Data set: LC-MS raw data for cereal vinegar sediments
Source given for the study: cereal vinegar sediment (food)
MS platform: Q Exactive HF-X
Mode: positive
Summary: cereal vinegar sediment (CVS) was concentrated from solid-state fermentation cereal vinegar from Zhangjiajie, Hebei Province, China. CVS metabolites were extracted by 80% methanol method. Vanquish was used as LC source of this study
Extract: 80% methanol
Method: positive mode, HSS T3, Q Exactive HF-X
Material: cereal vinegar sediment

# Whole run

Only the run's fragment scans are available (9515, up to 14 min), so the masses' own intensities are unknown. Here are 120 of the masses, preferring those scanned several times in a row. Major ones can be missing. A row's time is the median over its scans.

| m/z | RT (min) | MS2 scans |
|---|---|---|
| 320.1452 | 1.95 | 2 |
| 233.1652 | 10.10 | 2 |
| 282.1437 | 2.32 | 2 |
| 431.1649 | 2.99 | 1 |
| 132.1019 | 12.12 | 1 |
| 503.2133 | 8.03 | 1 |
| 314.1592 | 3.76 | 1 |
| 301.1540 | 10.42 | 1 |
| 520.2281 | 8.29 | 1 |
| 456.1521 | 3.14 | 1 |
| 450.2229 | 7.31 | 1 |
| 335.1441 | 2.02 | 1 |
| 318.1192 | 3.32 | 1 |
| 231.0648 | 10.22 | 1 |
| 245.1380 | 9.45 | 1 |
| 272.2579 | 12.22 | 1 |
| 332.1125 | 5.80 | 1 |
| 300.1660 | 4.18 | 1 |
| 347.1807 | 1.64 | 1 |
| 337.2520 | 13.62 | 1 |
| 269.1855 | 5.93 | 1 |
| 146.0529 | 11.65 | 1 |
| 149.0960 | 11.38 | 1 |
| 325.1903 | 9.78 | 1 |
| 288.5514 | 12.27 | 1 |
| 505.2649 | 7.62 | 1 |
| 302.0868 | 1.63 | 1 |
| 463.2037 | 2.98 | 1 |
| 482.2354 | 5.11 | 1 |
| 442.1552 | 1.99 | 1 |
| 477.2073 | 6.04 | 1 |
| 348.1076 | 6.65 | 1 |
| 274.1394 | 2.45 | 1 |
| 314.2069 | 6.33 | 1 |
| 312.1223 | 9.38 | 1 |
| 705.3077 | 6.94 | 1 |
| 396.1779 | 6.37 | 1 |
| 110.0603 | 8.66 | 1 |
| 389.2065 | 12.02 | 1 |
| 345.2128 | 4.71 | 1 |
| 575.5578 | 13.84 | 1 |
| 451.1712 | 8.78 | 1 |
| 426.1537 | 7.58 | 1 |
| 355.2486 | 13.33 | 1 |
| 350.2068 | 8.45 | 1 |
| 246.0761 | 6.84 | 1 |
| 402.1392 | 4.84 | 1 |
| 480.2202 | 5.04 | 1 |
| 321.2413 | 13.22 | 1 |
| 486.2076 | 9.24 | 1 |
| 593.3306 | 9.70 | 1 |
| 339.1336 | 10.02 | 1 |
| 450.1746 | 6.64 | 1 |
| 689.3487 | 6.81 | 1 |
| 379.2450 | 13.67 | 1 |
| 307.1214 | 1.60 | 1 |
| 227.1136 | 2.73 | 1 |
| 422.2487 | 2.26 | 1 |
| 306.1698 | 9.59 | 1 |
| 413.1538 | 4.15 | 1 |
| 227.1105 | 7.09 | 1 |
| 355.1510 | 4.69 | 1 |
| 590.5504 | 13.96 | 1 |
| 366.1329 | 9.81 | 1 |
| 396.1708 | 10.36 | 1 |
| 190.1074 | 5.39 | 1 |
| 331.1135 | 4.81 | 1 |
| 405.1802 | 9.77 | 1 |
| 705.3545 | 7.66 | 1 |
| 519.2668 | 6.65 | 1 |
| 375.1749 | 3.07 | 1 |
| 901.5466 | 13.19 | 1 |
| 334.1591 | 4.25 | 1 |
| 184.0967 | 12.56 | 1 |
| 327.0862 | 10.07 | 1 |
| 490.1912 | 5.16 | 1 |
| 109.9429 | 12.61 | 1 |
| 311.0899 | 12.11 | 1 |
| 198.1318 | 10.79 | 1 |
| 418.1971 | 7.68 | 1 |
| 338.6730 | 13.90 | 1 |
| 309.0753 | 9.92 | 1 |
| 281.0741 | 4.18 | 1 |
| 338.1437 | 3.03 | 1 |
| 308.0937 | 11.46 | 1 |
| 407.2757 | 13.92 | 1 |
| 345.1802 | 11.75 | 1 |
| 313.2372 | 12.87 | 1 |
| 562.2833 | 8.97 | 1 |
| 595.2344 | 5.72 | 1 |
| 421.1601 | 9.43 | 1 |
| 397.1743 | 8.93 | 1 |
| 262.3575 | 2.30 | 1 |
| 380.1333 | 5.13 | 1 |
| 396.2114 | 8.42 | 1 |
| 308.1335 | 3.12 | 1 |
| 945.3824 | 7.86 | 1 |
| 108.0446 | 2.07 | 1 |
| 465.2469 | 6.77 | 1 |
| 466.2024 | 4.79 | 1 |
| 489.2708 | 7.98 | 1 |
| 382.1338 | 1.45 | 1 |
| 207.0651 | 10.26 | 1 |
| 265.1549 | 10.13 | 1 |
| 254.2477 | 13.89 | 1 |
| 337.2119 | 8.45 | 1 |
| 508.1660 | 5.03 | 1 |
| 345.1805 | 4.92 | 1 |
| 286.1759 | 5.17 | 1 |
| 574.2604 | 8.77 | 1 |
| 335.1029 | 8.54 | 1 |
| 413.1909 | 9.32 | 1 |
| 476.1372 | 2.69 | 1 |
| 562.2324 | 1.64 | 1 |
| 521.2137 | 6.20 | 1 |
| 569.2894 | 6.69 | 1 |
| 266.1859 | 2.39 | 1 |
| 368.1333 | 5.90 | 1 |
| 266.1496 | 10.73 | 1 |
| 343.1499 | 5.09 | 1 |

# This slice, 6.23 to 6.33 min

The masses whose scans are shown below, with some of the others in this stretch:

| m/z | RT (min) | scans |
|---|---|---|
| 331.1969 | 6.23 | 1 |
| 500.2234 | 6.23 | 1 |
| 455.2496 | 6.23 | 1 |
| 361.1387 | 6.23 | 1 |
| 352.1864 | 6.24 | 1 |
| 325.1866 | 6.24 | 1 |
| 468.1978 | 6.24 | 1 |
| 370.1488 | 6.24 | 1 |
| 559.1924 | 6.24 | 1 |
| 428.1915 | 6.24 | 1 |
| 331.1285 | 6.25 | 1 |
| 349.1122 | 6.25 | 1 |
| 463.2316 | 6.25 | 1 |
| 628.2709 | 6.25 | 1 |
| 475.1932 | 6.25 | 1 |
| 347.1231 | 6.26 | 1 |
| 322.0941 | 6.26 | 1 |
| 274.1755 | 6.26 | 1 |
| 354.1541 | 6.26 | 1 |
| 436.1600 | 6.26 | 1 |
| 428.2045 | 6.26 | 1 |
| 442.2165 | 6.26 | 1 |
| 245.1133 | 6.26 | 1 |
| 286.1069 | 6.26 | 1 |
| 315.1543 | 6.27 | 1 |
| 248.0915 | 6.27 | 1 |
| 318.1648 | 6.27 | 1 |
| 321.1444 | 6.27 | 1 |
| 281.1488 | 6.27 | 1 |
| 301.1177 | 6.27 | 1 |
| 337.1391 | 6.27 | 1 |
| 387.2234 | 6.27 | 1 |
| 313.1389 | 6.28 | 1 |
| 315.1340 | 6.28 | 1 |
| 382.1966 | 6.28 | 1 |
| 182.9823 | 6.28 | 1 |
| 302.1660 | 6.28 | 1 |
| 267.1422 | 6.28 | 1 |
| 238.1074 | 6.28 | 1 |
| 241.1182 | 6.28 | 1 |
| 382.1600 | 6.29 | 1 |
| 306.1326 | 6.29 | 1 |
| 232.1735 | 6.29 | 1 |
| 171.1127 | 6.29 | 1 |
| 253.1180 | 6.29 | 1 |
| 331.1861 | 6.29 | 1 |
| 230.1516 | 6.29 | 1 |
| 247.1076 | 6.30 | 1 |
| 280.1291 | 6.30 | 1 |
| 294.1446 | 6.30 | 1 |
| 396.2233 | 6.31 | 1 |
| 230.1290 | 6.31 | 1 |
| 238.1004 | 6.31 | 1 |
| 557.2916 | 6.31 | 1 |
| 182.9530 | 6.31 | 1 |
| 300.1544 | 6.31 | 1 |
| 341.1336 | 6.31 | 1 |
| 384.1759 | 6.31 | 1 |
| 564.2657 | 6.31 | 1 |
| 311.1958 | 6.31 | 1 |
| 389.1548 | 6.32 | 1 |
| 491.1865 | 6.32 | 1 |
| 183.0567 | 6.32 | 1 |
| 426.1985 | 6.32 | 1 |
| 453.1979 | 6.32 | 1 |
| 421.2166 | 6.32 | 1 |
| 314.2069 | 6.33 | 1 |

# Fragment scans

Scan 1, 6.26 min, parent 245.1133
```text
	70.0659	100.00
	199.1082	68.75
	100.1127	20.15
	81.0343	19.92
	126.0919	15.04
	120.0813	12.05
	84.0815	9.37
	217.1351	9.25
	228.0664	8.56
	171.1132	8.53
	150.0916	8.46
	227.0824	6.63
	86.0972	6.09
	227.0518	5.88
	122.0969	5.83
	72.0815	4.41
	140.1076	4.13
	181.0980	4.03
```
The ion is C10H17N2O5+. Estimated probability 0.99.
Assigned peaks: 70.0659: C4H8N+; 72.0815: C4H10N+; 81.0343: C5H5O+; 84.0815: C5H10N+; 86.0972: C5H12N+; 100.1127: C6H14N+; 120.0813: C8H10N+; 122.0969: C8H12N+; 126.0919: C7H12NO+; 140.1076: C8H14NO+; 150.0916: C9H12NO+ (loss of CH5NO4); 171.1132: C8H15N2O2+ (loss of C2H2O3); 181.0980: C9H13N2O2+ (loss of CH2O2 + H2O); 199.1082: C9H15N2O3+ (loss of CH2O2)

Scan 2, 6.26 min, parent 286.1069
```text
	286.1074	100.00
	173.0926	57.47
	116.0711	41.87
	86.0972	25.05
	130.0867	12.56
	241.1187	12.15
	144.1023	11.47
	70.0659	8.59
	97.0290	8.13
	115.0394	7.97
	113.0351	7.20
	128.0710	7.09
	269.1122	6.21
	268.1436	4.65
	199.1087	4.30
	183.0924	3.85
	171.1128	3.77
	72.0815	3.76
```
Fragments with one fitting formula: 144.1023 C7H14NO2+, 130.0867 C6H12NO2+, 128.0710 C6H10NO2+, 116.0711 C5H10NO2+, 115.0394 C5H7O3+, 113.0351 C4H5N2O2+, 97.0290 C5H5O2+, 86.0972 C5H12N+, 72.0815 C4H10N+, 70.0659 C4H8N+. Commonly read as 86.0972 (leucine or isoleucine immonium), though other structures fit. Formula: undetermined. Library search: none.

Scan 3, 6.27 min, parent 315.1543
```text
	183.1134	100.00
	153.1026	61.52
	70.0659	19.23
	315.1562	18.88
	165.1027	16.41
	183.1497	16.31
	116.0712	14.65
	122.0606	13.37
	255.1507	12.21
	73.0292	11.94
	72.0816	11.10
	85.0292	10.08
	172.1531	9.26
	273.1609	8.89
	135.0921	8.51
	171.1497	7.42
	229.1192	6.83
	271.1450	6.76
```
C14H23N2O6+; most likely C14H22N2O6 as [M+H]+. No structure assigned. Estimated probability 0.88.
Assigned peaks: 70.0659: C4H8N+; 72.0816: C4H10N+; 73.0292: C3H5O2+; 85.0292: C4H5O2+; 116.0712: C5H10NO2+; 122.0606: C7H8NO+; 135.0921: C8H11N2+; 153.1026: C8H13N2O+; 165.1027: C9H13N2O+; 171.1497: C9H19N2O+; 183.1134: C9H15N2O2+; 183.1497: C10H19N2O+; 229.1192: C10H17N2O4+ (loss of C4H6O2); 315.1562: precursor

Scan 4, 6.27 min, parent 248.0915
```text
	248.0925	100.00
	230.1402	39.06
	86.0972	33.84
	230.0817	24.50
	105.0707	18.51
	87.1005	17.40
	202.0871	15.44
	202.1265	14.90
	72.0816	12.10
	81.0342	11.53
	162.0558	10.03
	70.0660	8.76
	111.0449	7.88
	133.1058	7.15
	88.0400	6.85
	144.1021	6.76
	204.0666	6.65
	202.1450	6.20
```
Best ion formula, uncertain: C13H14NO4+.

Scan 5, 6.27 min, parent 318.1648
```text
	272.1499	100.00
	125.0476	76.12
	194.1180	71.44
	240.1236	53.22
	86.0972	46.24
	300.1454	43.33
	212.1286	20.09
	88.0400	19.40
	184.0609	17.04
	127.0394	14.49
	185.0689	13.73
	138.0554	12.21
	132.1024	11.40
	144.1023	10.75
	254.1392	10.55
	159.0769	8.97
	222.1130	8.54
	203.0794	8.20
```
Fragments with one fitting formula: 159.0769 C6H11N2O3+, 144.1023 C7H14NO2+, 138.0554 C7H8NO2+, 132.1024 C6H14NO2+, 127.0394 C6H7O3+, 88.0400 C3H6NO2+, 86.0972 C5H12N+. Commonly read as 86.0972 (leucine or isoleucine immonium), though other structures fit. Formula: undetermined. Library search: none.

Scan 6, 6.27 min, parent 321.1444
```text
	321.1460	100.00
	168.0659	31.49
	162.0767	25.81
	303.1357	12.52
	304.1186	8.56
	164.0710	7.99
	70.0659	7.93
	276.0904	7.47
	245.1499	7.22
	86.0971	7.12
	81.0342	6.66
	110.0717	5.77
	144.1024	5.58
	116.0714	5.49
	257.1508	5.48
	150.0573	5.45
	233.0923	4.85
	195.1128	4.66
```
Best ion formula, uncertain: C16H21N2O5+. Estimated probability 0.88.
Assigned peaks: 70.0659: C4H8N+; 81.0342: C5H5O+; 86.0971: C5H12N+; 116.0714: C5H10NO2+; 144.1024: C7H14NO2+; 162.0767: C6H12NO4+; 164.0710: C9H10NO2+; 168.0659: C8H10NO3+; 195.1128: C10H15N2O2+; 233.0923: C12H13N2O3+ (loss of C4H8O2); 303.1357: C16H19N2O4+ (loss of H2O); 304.1186: C16H18NO5+ (loss of NH3); 321.1460: precursor

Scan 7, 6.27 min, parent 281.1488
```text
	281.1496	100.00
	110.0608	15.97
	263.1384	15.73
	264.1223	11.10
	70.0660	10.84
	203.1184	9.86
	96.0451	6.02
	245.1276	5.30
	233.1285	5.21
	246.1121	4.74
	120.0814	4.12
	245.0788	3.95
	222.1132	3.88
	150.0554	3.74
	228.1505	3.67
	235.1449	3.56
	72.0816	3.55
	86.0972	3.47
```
Best ion formula, uncertain: C14H21N2O4+. Estimated probability 0.57.
Assigned peaks: 70.0660: C4H8N+; 72.0816: C4H10N+; 86.0972: C5H12N+; 96.0451: C5H6NO+; 110.0608: C6H8NO+; 120.0814: C8H10N+; 150.0554: C8H8NO2+; 203.1184: C12H15N2O+ (loss of C2H6O3); 222.1132: C12H16NO3+ (loss of C2H5NO); 233.1285: C13H17N2O2+ (loss of CH4O2); 235.1449: C13H19N2O2+ (loss of CH2O2); 281.1496: precursor

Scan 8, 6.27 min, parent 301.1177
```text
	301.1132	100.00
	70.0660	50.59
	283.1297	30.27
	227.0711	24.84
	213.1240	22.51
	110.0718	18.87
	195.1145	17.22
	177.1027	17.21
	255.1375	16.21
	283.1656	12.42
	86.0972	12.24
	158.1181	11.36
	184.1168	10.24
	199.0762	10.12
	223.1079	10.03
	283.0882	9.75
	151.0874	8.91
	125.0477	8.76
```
Fragments with one fitting formula: 158.1181 C8H16NO2+, 151.0874 C8H11N2O+, 110.0718 C5H8N3+, 86.0972 C5H12N+, 70.0660 C4H8N+. Commonly read as 110.0718 (histidine immonium), 86.0972 (leucine or isoleucine immonium), 70.0660 (proline immonium), though other structures fit. Formula: undetermined. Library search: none.

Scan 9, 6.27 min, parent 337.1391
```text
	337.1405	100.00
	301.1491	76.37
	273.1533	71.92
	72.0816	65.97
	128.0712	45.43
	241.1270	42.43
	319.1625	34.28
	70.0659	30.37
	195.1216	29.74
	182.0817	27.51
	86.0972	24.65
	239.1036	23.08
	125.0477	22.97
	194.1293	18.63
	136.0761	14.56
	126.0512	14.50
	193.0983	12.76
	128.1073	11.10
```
Best ion formula, uncertain: C16H21N2O6+. A better scan would help confirm this.

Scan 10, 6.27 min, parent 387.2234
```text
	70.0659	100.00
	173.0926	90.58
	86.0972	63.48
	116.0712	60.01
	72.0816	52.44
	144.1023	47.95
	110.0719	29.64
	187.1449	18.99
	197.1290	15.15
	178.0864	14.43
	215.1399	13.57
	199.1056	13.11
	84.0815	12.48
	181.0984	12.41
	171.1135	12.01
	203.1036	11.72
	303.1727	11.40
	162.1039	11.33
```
C17H31N4O6+; most likely C17H30N4O6 as [M+H]+. No structure assigned. Estimated probability 0.96.
Assigned peaks: 70.0659: C4H8N+; 72.0816: C4H10N+; 84.0815: C5H10N+; 86.0972: C5H12N+; 110.0719: C5H8N3+; 116.0712: C5H10NO2+; 144.1023: C7H14NO2+; 162.1039: C9H12N3+; 171.1135: C8H15N2O2+; 173.0926: C7H13N2O3+; 178.0864: C10H12NO2+; 181.0984: C9H13N2O2+; 187.1449: C9H19N2O2+; 197.1290: C10H17N2O2+; 203.1036: C8H15N2O4+; 215.1399: C10H19N2O3+

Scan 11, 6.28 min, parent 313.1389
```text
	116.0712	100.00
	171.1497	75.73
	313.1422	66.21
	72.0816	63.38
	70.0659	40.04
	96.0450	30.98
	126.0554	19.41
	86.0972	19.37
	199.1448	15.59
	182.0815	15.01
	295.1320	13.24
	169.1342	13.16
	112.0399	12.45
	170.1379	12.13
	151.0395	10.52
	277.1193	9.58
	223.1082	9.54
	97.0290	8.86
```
C14H21N2O6+; most likely C14H20N2O6 as [M+H]+. No structure assigned. Estimated probability 0.72.
Assigned peaks: 70.0659: C4H8N+; 72.0816: C4H10N+; 86.0972: C5H12N+; 96.0450: C5H6NO+; 97.0290: C5H5O2+; 112.0399: C5H6NO2+; 116.0712: C5H10NO2+; 126.0554: C6H8NO2+; 151.0395: C8H7O3+; 169.1342: C9H17N2O+; 182.0815: C9H12NO3+; 199.1448: C10H19N2O2+; 223.1082: C11H15N2O3+ (loss of C3H6O3); 277.1193: C14H17N2O4+ (loss of 2 H2O); 313.1422: precursor

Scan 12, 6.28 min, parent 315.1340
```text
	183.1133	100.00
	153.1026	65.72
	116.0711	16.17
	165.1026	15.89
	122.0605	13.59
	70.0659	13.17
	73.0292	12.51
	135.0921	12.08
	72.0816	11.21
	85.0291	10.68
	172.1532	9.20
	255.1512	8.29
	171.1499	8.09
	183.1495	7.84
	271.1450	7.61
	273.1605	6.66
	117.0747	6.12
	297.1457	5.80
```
Best ion formula, uncertain: C17H19N2O4+. This ion alone may not settle the call. Estimated probability 0.56.
Assigned peaks: 70.0659: C4H8N+; 72.0816: C4H10N+; 73.0292: C3H5O2+; 85.0291: C4H5O2+; 116.0711: C5H10NO2+; 122.0605: C7H8NO+; 135.0921: C8H11N2+; 153.1026: C8H13N2O+; 165.1026: C9H13N2O+; 183.1133: C9H15N2O2+; 271.1450: C16H19N2O2+ (loss of CO2)

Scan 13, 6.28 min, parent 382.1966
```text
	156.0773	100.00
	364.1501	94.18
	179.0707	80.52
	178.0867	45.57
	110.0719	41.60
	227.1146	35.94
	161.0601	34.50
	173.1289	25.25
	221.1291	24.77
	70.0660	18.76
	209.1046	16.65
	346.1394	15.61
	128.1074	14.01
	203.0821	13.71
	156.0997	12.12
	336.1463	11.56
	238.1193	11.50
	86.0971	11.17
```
Fragments with one fitting formula: 173.1289 C8H17N2O2+, 156.0773 C6H10N3O2+, 128.1074 C7H14NO+, 110.0719 C5H8N3+, 86.0971 C5H12N+, 70.0660 C4H8N+. Commonly read as 110.0719 (histidine immonium), 70.0660 (proline immonium), though other structures fit. Formula: undetermined. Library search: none.

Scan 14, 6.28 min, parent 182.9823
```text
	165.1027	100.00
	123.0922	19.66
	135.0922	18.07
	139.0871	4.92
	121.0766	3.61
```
Formula: undetermined. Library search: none.

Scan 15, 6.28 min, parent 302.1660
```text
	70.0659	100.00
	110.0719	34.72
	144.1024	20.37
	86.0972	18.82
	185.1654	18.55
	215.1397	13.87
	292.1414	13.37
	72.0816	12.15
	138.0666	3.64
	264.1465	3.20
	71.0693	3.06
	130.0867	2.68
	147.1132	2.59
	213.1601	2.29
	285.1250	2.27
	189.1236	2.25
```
Fragments with one fitting formula: 110.0719 C5H8N3+, 86.0972 C5H12N+, 72.0816 C4H10N+, 70.0659 C4H8N+. Commonly read as 110.0719 (histidine immonium), 86.0972 (leucine or isoleucine immonium), 70.0659 (proline immonium), though other structures fit. Formula: undetermined. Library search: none.

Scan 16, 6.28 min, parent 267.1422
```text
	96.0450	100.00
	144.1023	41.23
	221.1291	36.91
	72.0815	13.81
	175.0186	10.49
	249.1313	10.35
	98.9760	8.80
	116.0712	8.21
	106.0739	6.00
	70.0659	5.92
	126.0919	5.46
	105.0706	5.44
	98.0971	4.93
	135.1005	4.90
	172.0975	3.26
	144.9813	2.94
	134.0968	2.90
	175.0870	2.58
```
Fragments with one fitting formula: 144.1023 C7H14NO2+, 126.0919 C7H12NO+, 116.0712 C5H10NO2+, 105.0706 C8H9+, 96.0450 C5H6NO+, 72.0815 C4H10N+, 70.0659 C4H8N+. Formula: undetermined. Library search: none.

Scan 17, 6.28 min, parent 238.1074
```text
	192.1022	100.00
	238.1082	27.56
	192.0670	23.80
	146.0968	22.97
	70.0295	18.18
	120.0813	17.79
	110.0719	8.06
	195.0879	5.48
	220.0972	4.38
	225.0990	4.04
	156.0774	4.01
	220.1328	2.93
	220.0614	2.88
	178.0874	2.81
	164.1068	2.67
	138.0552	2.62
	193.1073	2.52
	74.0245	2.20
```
The ion is C12H16NO4+. Estimated probability 1.00. Class: Carboxylic acids and derivatives.
Assigned peaks: 70.0295: C3H4NO+; 120.0813: C8H10N+; 146.0968: C10H12N+ (loss of C2H4O4); 192.0670: C10H10NO3+ (loss of C2H6O); 192.1022: C11H14NO2+ (loss of CH2O2); 220.0972: C12H14NO3+ (loss of H2O); 238.1082: precursor

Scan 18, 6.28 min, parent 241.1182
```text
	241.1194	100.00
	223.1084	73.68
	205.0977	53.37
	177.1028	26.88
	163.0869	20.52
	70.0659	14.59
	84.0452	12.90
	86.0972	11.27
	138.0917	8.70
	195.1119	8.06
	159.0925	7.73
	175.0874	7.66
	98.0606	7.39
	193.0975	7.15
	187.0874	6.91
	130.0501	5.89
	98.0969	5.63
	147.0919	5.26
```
The ion is C11H17N2O4+. Estimated probability 1.00.
Assigned peaks: 70.0659: C4H8N+; 84.0452: C4H6NO+; 86.0972: C5H12N+; 98.0606: C5H8NO+; 98.0969: C6H12N+; 130.0501: C5H8NO3+; 138.0917: C8H12NO+; 147.0919: C9H11N2+ (loss of C2H6O4); 159.0925: C10H11N2+; 163.0869: C9H11N2O+ (loss of C2H6O3); 175.0874: C10H11N2O+; 177.1028: C10H13N2O+ (loss of CH2O2 + H2O); 187.0874: C11H11N2O+ (loss of 3 H2O); 193.0975: C10H13N2O2+ (loss of CH4O2); 205.0977: C11H13N2O2+ (loss of 2 H2O); 223.1084: C11H15N2O3+ (loss of H2O); 241.1194: precursor

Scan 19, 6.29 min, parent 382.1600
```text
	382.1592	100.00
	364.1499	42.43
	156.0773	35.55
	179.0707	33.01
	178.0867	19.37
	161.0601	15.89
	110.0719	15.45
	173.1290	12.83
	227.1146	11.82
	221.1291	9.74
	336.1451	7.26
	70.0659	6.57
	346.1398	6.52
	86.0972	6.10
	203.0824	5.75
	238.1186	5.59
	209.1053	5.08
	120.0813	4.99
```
Losses from the precursor: 2 H2O to 346.1398. Fragments with one fitting formula: 173.1290 C8H17N2O2+, 156.0773 C6H10N3O2+, 120.0813 C8H10N+, 110.0719 C5H8N3+, 86.0972 C5H12N+, 70.0659 C4H8N+. Commonly read as 110.0719 (histidine immonium), 70.0659 (proline immonium), though other structures fit. Formula: undetermined. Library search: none.

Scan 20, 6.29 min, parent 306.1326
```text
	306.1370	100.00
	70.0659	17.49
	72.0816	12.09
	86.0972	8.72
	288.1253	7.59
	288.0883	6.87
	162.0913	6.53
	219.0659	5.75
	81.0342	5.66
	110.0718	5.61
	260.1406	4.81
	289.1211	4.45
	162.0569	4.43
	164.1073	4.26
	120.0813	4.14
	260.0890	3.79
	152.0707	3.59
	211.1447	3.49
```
Formula candidates: C16H20NO5+ 0.82. If right, neutral C16H19NO5, [M+H]+. Under C16H20NO5+: fragments: 288.1253 C16H18NO4+, 219.0659 C12H11O4+, 164.1073 C10H14NO+, 162.0913 C10H12NO+, 152.0707 C8H10NO2+, 120.0813 C8H10N+, 86.0972 C5H12N+, 81.0342 C5H5O+, 72.0816 C4H10N+, 70.0659 C4H8N+. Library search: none.

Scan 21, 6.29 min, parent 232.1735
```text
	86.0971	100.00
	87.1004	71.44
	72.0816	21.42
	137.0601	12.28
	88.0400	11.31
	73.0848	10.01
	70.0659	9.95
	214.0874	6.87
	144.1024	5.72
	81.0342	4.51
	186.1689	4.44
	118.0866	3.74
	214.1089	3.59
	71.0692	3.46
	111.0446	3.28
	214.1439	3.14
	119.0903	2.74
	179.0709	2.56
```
Fragments with one fitting formula: 86.0971 C5H12N+, 72.0816 C4H10N+, 70.0659 C4H8N+. Commonly read as 86.0971 (leucine or isoleucine immonium), though other structures fit. Formula: undetermined. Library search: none.

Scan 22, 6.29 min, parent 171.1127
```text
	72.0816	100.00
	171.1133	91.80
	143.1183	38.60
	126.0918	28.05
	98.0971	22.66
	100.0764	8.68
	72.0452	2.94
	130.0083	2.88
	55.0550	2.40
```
The ion is C8H15N2O2+. Estimated probability 1.00. Class: Carboxylic acids and derivatives.
Assigned peaks: 72.0816: C4H10N+ (loss of C4H5NO2); 98.0971: C6H12N+ (loss of C2H3NO2); 100.0764: C5H10NO+ (loss of C3H5NO); 126.0918: C7H12NO+ (loss of CH3NO); 143.1183: C7H15N2O+ (loss of CO); 171.1133: precursor

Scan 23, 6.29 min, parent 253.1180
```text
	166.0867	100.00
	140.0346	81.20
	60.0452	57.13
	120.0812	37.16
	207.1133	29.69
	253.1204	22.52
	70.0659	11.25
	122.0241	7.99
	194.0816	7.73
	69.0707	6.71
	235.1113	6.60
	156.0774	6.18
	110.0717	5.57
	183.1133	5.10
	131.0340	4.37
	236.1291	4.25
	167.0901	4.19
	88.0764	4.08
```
[M+H]+ of C12H16N2O4. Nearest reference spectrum Ser-phe, NC(CO)C(=O)NC(Cc1ccccc1)C(=O)O; the fit is partial, so an isomer is as likely.
Assigned peaks: 60.0452: C2H6NO+; 69.0707: C5H9+; 70.0659: C4H8N+; 120.0812: C8H10N+; 166.0867: C9H12NO2+ (loss of C3H5NO2); 207.1133: C11H15N2O2+ (loss of CH2O2); 253.1204: precursor

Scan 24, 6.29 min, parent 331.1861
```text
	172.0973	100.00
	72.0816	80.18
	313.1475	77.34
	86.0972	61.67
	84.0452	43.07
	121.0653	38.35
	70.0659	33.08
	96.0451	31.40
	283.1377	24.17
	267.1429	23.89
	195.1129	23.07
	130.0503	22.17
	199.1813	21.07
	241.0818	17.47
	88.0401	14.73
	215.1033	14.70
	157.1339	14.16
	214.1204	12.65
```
Best ion formula, uncertain: C15H27N2O6+. Estimated probability 0.58.
Assigned peaks: 70.0659: C4H8N+; 72.0816: C4H10N+; 84.0452: C4H6NO+; 86.0972: C5H12N+; 88.0401: C3H6NO2+; 96.0451: C5H6NO+; 121.0653: C8H9O+; 130.0503: C5H8NO3+; 157.1339: C8H17N2O+; 172.0973: C8H14NO3+; 195.1129: C10H15N2O2+; 199.1813: C11H23N2O+; 215.1033: C9H15N2O4+

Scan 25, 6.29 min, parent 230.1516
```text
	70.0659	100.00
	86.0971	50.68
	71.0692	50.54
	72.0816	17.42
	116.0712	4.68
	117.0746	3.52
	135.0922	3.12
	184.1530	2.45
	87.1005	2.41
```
Fragments with one fitting formula: 86.0971 C5H12N+, 72.0816 C4H10N+, 70.0659 C4H8N+. Commonly read as 86.0971 (leucine or isoleucine immonium), 70.0659 (proline immonium), though other structures fit. Formula: undetermined. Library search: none.

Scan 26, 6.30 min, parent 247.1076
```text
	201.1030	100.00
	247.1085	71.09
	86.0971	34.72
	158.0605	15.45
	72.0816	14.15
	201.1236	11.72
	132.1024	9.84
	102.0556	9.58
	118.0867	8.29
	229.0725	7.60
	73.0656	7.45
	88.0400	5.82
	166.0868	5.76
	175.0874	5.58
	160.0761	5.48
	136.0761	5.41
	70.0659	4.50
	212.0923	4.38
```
The ion is C13H15N2O3+. Estimated probability 1.00. Class: Carboxylic acids and derivatives.
Assigned peaks: 70.0659: C4H8N+; 72.0816: C4H10N+; 73.0656: C4H9O+; 88.0400: C3H6NO2+; 102.0556: C4H8NO2+; 136.0761: C8H10NO+; 158.0605: C10H8NO+ (loss of C3H7NO2); 160.0761: C10H10NO+ (loss of C3H5NO2); 166.0868: C9H12NO2+ (loss of C4H3NO); 175.0874: C10H11N2O+ (loss of C3H4O2); 201.1030: C12H13N2O+ (loss of CH2O2); 247.1085: precursor

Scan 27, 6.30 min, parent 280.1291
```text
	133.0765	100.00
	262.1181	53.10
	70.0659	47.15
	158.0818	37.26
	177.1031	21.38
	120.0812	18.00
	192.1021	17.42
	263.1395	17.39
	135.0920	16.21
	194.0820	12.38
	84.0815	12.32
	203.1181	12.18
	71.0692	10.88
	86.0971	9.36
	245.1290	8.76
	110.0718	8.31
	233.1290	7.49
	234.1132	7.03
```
Fragments with one fitting formula: 158.0818 C7H12NO3+, 135.0920 C8H11N2+, 133.0765 C8H9N2+, 120.0812 C8H10N+, 110.0718 C5H8N3+, 86.0971 C5H12N+, 84.0815 C5H10N+, 70.0659 C4H8N+. Commonly read as 120.0812 (phenylalanine immonium), 70.0659 (proline immonium), though other structures fit. Formula: undetermined. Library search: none.

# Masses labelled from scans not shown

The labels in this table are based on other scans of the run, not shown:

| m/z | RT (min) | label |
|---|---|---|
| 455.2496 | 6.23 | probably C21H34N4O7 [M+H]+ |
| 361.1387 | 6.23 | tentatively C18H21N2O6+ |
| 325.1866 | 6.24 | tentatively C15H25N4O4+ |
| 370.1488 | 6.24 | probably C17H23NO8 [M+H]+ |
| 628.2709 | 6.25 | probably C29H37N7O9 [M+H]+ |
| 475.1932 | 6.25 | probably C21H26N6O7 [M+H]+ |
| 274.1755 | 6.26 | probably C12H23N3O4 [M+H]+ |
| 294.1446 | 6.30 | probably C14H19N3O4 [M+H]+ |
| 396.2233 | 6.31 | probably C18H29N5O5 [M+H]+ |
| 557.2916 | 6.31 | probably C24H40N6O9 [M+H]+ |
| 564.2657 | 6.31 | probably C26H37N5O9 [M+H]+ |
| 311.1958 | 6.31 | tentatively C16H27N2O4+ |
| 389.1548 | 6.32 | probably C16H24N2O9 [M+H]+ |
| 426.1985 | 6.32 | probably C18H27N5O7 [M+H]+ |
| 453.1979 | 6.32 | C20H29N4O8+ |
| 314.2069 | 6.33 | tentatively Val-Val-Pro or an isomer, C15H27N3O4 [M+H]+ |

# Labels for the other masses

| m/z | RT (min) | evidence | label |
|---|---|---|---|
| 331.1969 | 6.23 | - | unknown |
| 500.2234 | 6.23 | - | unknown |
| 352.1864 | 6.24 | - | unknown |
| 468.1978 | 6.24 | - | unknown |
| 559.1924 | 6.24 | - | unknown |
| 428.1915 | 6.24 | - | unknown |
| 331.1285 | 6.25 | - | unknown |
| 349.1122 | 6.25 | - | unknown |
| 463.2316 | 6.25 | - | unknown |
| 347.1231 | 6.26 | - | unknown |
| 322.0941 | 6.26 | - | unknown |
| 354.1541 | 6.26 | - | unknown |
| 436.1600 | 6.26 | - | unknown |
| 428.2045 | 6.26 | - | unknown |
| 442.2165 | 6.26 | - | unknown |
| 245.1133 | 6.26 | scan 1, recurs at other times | C10H17N2O5+ (perhaps background, or a peak's tail) |
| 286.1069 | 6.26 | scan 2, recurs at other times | unknown (perhaps background, or a peak's tail) |
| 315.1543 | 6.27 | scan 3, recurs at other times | probably C14H22N2O6 [M+H]+ (perhaps background, or a peak's tail) |
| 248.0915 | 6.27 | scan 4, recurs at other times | tentatively C13H14NO4+ (perhaps background, or a peak's tail) |
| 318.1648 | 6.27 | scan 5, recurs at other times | unknown (perhaps background, or a peak's tail) |
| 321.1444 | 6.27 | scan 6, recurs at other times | tentatively C16H21N2O5+ (perhaps background, or a peak's tail) |
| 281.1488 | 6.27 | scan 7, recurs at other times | tentatively C14H21N2O4+ (perhaps background, or a peak's tail) |
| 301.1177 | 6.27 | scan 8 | unknown |
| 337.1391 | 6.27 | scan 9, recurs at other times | tentatively C16H21N2O6+ (perhaps background, or a peak's tail) |
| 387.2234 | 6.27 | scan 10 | probably C17H30N4O6 [M+H]+ |
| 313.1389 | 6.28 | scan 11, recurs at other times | probably C14H20N2O6 [M+H]+ (perhaps background, or a peak's tail) |
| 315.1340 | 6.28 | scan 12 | tentatively C17H19N2O4+ |
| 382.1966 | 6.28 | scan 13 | unknown |
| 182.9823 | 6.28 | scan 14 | unknown |
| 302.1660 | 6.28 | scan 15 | unknown |
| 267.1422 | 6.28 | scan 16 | unknown |
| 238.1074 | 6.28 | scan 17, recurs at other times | C12H16NO4+ (perhaps background, or a peak's tail) |
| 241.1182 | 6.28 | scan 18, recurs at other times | C11H17N2O4+ (perhaps background, or a peak's tail) |
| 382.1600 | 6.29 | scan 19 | unknown |
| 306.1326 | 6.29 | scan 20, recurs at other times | unknown (perhaps background, or a peak's tail) |
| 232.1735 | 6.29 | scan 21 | unknown |
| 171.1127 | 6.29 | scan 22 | C8H15N2O2+ |
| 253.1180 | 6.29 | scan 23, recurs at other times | tentatively Ser-phe or an isomer, C12H16N2O4 [M+H]+ (perhaps background, or a peak's tail) |
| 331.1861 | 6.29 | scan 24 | tentatively C15H27N2O6+ |
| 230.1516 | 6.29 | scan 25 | unknown |
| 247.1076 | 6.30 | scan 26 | C13H15N2O3+ |
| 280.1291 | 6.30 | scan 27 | unknown |
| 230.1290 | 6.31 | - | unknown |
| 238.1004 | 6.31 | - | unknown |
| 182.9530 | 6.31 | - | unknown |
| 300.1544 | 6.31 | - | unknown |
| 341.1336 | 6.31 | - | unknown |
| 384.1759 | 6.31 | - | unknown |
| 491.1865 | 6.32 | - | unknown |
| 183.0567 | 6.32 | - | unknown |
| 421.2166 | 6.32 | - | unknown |